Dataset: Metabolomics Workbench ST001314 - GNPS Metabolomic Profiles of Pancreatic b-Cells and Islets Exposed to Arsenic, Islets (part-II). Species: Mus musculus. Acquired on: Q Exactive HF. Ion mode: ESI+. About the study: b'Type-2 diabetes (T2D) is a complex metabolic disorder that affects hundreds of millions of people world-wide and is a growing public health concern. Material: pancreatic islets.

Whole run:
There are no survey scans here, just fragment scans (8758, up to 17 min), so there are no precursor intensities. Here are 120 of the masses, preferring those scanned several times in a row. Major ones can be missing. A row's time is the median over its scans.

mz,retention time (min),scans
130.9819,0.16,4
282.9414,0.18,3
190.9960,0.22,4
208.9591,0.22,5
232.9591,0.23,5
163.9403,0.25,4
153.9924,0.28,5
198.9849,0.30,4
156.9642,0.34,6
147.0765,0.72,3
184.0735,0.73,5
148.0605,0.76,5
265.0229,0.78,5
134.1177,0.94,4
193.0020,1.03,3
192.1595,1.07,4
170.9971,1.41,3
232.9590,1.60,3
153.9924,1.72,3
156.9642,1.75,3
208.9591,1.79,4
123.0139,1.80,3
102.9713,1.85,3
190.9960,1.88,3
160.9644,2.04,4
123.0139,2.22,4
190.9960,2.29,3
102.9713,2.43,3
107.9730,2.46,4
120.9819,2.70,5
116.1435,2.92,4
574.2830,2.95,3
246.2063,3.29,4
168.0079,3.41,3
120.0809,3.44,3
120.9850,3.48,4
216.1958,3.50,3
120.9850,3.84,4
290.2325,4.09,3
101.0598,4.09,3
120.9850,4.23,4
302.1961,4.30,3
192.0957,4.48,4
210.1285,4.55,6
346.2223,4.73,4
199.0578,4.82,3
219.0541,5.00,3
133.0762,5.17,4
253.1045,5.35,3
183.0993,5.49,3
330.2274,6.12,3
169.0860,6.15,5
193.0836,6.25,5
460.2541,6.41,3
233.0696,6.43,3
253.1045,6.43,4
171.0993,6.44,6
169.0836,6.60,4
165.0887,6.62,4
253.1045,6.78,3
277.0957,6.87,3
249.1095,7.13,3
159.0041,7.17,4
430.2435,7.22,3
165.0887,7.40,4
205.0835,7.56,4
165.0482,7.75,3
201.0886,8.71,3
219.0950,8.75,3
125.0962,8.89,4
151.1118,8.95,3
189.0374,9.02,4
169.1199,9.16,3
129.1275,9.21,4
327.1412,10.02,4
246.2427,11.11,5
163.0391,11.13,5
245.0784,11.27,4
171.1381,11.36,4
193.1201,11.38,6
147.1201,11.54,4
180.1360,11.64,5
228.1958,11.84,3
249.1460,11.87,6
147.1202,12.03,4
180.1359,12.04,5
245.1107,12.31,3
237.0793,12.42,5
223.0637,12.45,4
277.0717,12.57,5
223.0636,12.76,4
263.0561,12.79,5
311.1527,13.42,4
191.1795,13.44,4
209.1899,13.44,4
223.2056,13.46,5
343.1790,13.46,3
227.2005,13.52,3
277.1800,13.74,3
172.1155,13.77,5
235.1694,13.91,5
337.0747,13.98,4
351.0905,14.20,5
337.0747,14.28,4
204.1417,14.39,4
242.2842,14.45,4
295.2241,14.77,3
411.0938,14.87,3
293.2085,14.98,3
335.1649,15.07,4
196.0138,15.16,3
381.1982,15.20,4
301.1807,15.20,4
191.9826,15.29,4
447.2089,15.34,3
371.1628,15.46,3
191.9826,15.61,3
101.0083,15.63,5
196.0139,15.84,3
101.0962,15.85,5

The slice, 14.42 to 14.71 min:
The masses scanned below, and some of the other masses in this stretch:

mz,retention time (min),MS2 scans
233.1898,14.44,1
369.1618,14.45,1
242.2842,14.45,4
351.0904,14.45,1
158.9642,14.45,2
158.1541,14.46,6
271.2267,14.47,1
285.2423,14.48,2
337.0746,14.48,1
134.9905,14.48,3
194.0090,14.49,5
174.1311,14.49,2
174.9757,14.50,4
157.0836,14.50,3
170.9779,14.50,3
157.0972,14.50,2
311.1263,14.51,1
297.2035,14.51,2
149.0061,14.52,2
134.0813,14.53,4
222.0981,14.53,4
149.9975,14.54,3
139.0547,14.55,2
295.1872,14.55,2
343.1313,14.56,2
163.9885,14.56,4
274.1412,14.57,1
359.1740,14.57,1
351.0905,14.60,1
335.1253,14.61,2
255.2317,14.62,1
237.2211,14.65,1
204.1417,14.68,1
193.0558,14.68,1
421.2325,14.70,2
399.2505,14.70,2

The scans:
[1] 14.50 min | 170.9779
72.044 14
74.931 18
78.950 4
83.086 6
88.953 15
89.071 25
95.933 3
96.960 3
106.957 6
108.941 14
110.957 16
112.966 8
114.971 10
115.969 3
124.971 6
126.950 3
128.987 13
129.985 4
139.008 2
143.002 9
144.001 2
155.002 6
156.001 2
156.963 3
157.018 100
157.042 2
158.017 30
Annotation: Precursor loses C2H4O2 to 110.957. Formula: undetermined. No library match.

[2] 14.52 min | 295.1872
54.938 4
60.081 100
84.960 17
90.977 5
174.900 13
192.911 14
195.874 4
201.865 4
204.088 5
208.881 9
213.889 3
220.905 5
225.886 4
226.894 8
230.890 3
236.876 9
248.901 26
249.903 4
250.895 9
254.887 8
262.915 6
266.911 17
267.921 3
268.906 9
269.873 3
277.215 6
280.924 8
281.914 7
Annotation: Tentative composition C12H27N2O6+. This spectrum alone may not be enough to confirm it. (p = 0.70).
Chance of each structure for C12H23NO6 [M+NH4]+: CCC(C)OC1OC(CO)C(O)C(O)C1NC(C)=O (6%); CCCCOC1OC(CO)C(O)C(O)C1NC(C)=O (6%); tert-Butyl 2-acetamido-2-deoxy-b-glucopyranoside, CC(=O)NC1C(OC(C)(C)C)OC(CO)C(O)C1O (5%); other (83%)

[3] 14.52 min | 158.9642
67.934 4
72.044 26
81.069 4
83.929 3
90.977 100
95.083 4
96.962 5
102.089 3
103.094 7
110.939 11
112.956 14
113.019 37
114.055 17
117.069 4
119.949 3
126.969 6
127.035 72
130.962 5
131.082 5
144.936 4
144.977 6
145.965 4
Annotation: Formula: undetermined. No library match.

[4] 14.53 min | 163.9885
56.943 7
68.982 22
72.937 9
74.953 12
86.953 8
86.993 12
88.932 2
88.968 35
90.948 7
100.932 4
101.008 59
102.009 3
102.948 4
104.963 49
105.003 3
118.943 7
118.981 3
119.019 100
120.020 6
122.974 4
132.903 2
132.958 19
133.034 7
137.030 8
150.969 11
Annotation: Reads as inorganic or metal-containing ion. (p = 0.80)

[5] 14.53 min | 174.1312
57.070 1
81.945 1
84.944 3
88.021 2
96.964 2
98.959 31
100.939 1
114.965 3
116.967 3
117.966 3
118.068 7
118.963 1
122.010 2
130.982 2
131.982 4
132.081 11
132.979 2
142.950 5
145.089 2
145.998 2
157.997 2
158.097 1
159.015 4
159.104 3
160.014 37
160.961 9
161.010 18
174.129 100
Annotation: Precursor loses C4H8 to 118.068. Formula: undetermined. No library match.

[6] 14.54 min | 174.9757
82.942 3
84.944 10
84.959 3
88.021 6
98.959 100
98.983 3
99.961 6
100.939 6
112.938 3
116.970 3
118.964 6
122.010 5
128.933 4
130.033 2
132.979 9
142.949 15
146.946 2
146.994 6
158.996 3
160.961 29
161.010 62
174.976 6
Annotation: Reads as inorganic or metal-containing ion. (p = 0.80)

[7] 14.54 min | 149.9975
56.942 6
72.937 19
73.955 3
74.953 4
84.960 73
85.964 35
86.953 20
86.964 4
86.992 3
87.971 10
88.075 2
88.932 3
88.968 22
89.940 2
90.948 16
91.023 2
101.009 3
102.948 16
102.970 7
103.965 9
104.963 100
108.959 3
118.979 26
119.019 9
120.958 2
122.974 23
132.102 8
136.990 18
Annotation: Reads as inorganic or metal-containing ion. (p = 0.80)

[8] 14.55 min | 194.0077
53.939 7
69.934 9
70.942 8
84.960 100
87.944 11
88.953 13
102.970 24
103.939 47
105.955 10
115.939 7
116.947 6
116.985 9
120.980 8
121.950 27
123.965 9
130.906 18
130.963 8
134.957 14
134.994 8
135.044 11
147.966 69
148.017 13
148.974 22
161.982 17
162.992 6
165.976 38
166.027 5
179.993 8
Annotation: Reads as inorganic or metal-containing ion. (p = 0.80)

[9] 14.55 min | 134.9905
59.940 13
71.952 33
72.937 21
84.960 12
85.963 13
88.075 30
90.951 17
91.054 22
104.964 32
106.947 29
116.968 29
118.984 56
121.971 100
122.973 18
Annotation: Reads as inorganic or metal-containing ion. (p = 0.80)

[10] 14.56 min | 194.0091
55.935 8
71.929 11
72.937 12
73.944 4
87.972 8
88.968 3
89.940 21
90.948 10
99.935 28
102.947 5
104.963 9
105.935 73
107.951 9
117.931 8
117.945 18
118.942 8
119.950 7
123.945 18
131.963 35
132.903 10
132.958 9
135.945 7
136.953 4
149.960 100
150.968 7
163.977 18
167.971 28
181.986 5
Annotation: Reads as inorganic or metal-containing ion. (p = 0.80)

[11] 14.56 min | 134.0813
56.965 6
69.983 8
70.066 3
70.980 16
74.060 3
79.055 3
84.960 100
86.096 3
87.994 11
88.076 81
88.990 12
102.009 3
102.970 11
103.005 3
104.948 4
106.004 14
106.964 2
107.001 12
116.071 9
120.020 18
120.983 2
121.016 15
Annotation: Precursor loses CH2O2 to 88.076. C5H12NO3+; most likely C5H11NO3 as [M+H]+. No structure assigned. Some main peaks are unassigned, so the spectrum may be mixed.

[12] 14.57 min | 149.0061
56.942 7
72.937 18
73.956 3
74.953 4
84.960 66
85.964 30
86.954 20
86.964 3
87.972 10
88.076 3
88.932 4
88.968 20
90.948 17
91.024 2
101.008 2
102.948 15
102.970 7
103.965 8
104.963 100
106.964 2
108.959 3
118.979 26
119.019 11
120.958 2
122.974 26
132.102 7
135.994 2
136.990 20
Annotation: Reads as inorganic or metal-containing ion. (p = 0.80)

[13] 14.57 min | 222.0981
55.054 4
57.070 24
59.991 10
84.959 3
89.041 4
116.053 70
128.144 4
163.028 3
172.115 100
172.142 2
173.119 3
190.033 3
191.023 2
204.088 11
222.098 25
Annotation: Precursor loses H2O to 204.088. Fragments: 204.088 C9H18NS2+, 172.115 C9H18NS+, 128.144 C8H18N+, 116.053 C5H10NS+, 59.991 CH2NS+, 57.070 C4H9+. [M+H]+ of C9H19NOS2; best candidate, uncertain: hydroxy N,N-dibutylcarbamodithioate, CCCCN(CCCC)C(=S)SO. (p = 0.60).
Chance of each structure for C9H19NOS2 [M+H]+: hydroxy N,N-dibutylcarbamodithioate, CCCCN(CCCC)C(=S)SO (60%); other (40%)

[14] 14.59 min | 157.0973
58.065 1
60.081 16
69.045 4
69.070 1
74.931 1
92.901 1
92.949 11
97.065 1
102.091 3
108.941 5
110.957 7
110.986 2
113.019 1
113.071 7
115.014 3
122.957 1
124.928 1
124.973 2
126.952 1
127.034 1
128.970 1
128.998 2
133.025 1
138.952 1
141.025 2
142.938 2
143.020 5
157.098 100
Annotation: Tentative composition C7H13N2O2+.

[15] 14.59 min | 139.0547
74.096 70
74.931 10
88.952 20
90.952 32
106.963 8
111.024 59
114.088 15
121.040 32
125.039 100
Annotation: Precursor loses C2H4 to 111.024. Formula: undetermined. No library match.

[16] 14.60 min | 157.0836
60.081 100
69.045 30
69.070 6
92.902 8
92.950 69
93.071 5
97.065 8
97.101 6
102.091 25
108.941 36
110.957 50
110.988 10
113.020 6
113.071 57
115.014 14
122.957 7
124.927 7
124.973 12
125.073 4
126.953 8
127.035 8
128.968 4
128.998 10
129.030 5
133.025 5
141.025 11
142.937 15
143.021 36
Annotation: Formula: undetermined. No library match.

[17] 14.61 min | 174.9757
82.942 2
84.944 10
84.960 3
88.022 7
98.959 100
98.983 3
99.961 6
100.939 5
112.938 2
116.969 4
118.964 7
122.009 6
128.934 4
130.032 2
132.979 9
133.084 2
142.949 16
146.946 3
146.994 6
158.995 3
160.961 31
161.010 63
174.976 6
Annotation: Reads as inorganic or metal-containing ion. (p = 0.80)

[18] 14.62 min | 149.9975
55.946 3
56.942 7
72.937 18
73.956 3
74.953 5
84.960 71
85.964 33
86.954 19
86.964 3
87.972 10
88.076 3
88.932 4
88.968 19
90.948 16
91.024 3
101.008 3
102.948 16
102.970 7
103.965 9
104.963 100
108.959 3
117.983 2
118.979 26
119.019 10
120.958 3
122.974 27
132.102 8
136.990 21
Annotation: Reads as inorganic or metal-containing ion. (p = 0.80)

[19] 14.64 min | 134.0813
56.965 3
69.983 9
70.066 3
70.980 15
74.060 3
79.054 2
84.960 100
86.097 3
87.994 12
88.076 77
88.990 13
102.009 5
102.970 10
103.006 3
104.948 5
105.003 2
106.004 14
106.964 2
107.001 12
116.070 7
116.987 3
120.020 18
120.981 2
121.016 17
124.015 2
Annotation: Precursor loses CH2O2 to 88.076. C5H12NO3+; most likely C5H11NO3 as [M+H]+. No structure assigned. Some main peaks are unassigned, so the spectrum may be mixed.

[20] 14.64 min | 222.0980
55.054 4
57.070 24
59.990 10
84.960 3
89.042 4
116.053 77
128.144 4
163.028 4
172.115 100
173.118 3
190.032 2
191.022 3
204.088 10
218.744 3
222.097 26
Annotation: [M+H]+ of C9H19NOS2; best candidate, uncertain: hydroxy N,N-dibutylcarbamodithioate, CCCCN(CCCC)C(=S)SO. (p = 0.60).
Chance of each structure for C9H19NOS2 [M+H]+: hydroxy N,N-dibutylcarbamodithioate, CCCCN(CCCC)C(=S)SO (60%); other (40%)

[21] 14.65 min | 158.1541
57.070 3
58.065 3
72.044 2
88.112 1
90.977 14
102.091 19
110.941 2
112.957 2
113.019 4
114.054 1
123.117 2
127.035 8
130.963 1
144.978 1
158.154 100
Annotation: Precursor loses C4H8 to 102.091. Tentative composition C9H20NO+.

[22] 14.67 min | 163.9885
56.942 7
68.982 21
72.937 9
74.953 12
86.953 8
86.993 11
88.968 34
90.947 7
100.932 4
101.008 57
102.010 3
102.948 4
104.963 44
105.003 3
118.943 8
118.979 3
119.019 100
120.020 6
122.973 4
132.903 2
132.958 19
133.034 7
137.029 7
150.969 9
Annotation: Reads as inorganic or metal-containing ion. (p = 0.80)

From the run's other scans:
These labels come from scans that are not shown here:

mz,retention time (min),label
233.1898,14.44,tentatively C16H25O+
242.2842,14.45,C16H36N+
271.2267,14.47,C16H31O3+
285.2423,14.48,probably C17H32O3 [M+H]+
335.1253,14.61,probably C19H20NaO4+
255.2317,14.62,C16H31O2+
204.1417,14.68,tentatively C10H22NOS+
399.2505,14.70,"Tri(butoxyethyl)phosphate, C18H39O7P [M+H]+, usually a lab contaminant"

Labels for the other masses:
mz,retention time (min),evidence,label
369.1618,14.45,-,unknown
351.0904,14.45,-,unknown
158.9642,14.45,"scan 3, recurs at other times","unknown (perhaps background, or a peak's tail)"
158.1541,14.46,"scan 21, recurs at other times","tentatively C9H20NO+ (perhaps background, or a peak's tail)"
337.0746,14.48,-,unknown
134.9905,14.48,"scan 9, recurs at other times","probably an inorganic or metal-containing ion (perhaps background, or a peak's tail)"
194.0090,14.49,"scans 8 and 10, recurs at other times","probably an inorganic or metal-containing ion (perhaps background, or a peak's tail)"
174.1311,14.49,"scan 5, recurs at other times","unknown (perhaps background, or a peak's tail)"
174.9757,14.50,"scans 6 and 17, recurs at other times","probably an inorganic or metal-containing ion (perhaps background, or a peak's tail)"
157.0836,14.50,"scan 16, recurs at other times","unknown (perhaps background, or a peak's tail)"
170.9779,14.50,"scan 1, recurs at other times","unknown (perhaps background, or a peak's tail)"
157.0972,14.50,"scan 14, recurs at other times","tentatively C7H13N2O2+ (perhaps background, or a peak's tail)"
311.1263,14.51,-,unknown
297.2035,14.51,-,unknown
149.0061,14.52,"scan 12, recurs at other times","probably an inorganic or metal-containing ion (perhaps background, or a peak's tail)"
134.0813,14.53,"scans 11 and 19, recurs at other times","probably C5H11NO3 [M+H]+ (the spectrum may be mixed) (perhaps background, or a peak's tail)"
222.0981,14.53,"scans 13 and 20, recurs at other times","tentatively hydroxy N,N-dibutylcarbamodithioate, C9H19NOS2 [M+H]+, usually a lab contaminant (perhaps background, or a peak's tail)"
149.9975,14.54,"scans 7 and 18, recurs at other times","probably an inorganic or metal-containing ion (perhaps background, or a peak's tail)"
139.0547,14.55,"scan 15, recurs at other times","unknown (perhaps background, or a peak's tail)"
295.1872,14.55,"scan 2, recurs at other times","tentatively C12H27N2O6+ (perhaps background, or a peak's tail)"
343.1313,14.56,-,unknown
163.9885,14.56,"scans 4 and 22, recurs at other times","probably an inorganic or metal-containing ion (perhaps background, or a peak's tail)"
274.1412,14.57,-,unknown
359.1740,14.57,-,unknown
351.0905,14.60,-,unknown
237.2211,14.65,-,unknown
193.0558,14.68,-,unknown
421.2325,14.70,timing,"probably [M+Na]+ of the molecule that gives 399.2505 (Tri(butoxyethyl)phosphate), usually a lab contaminant"

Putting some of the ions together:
- At 14.70 min, 2 masses probably come from one molecule, Tri(butoxyethyl)phosphate (C18H39O7P), usually a lab contaminant: 399.2505 [M+H]+ and 421.2325 [M+Na]+.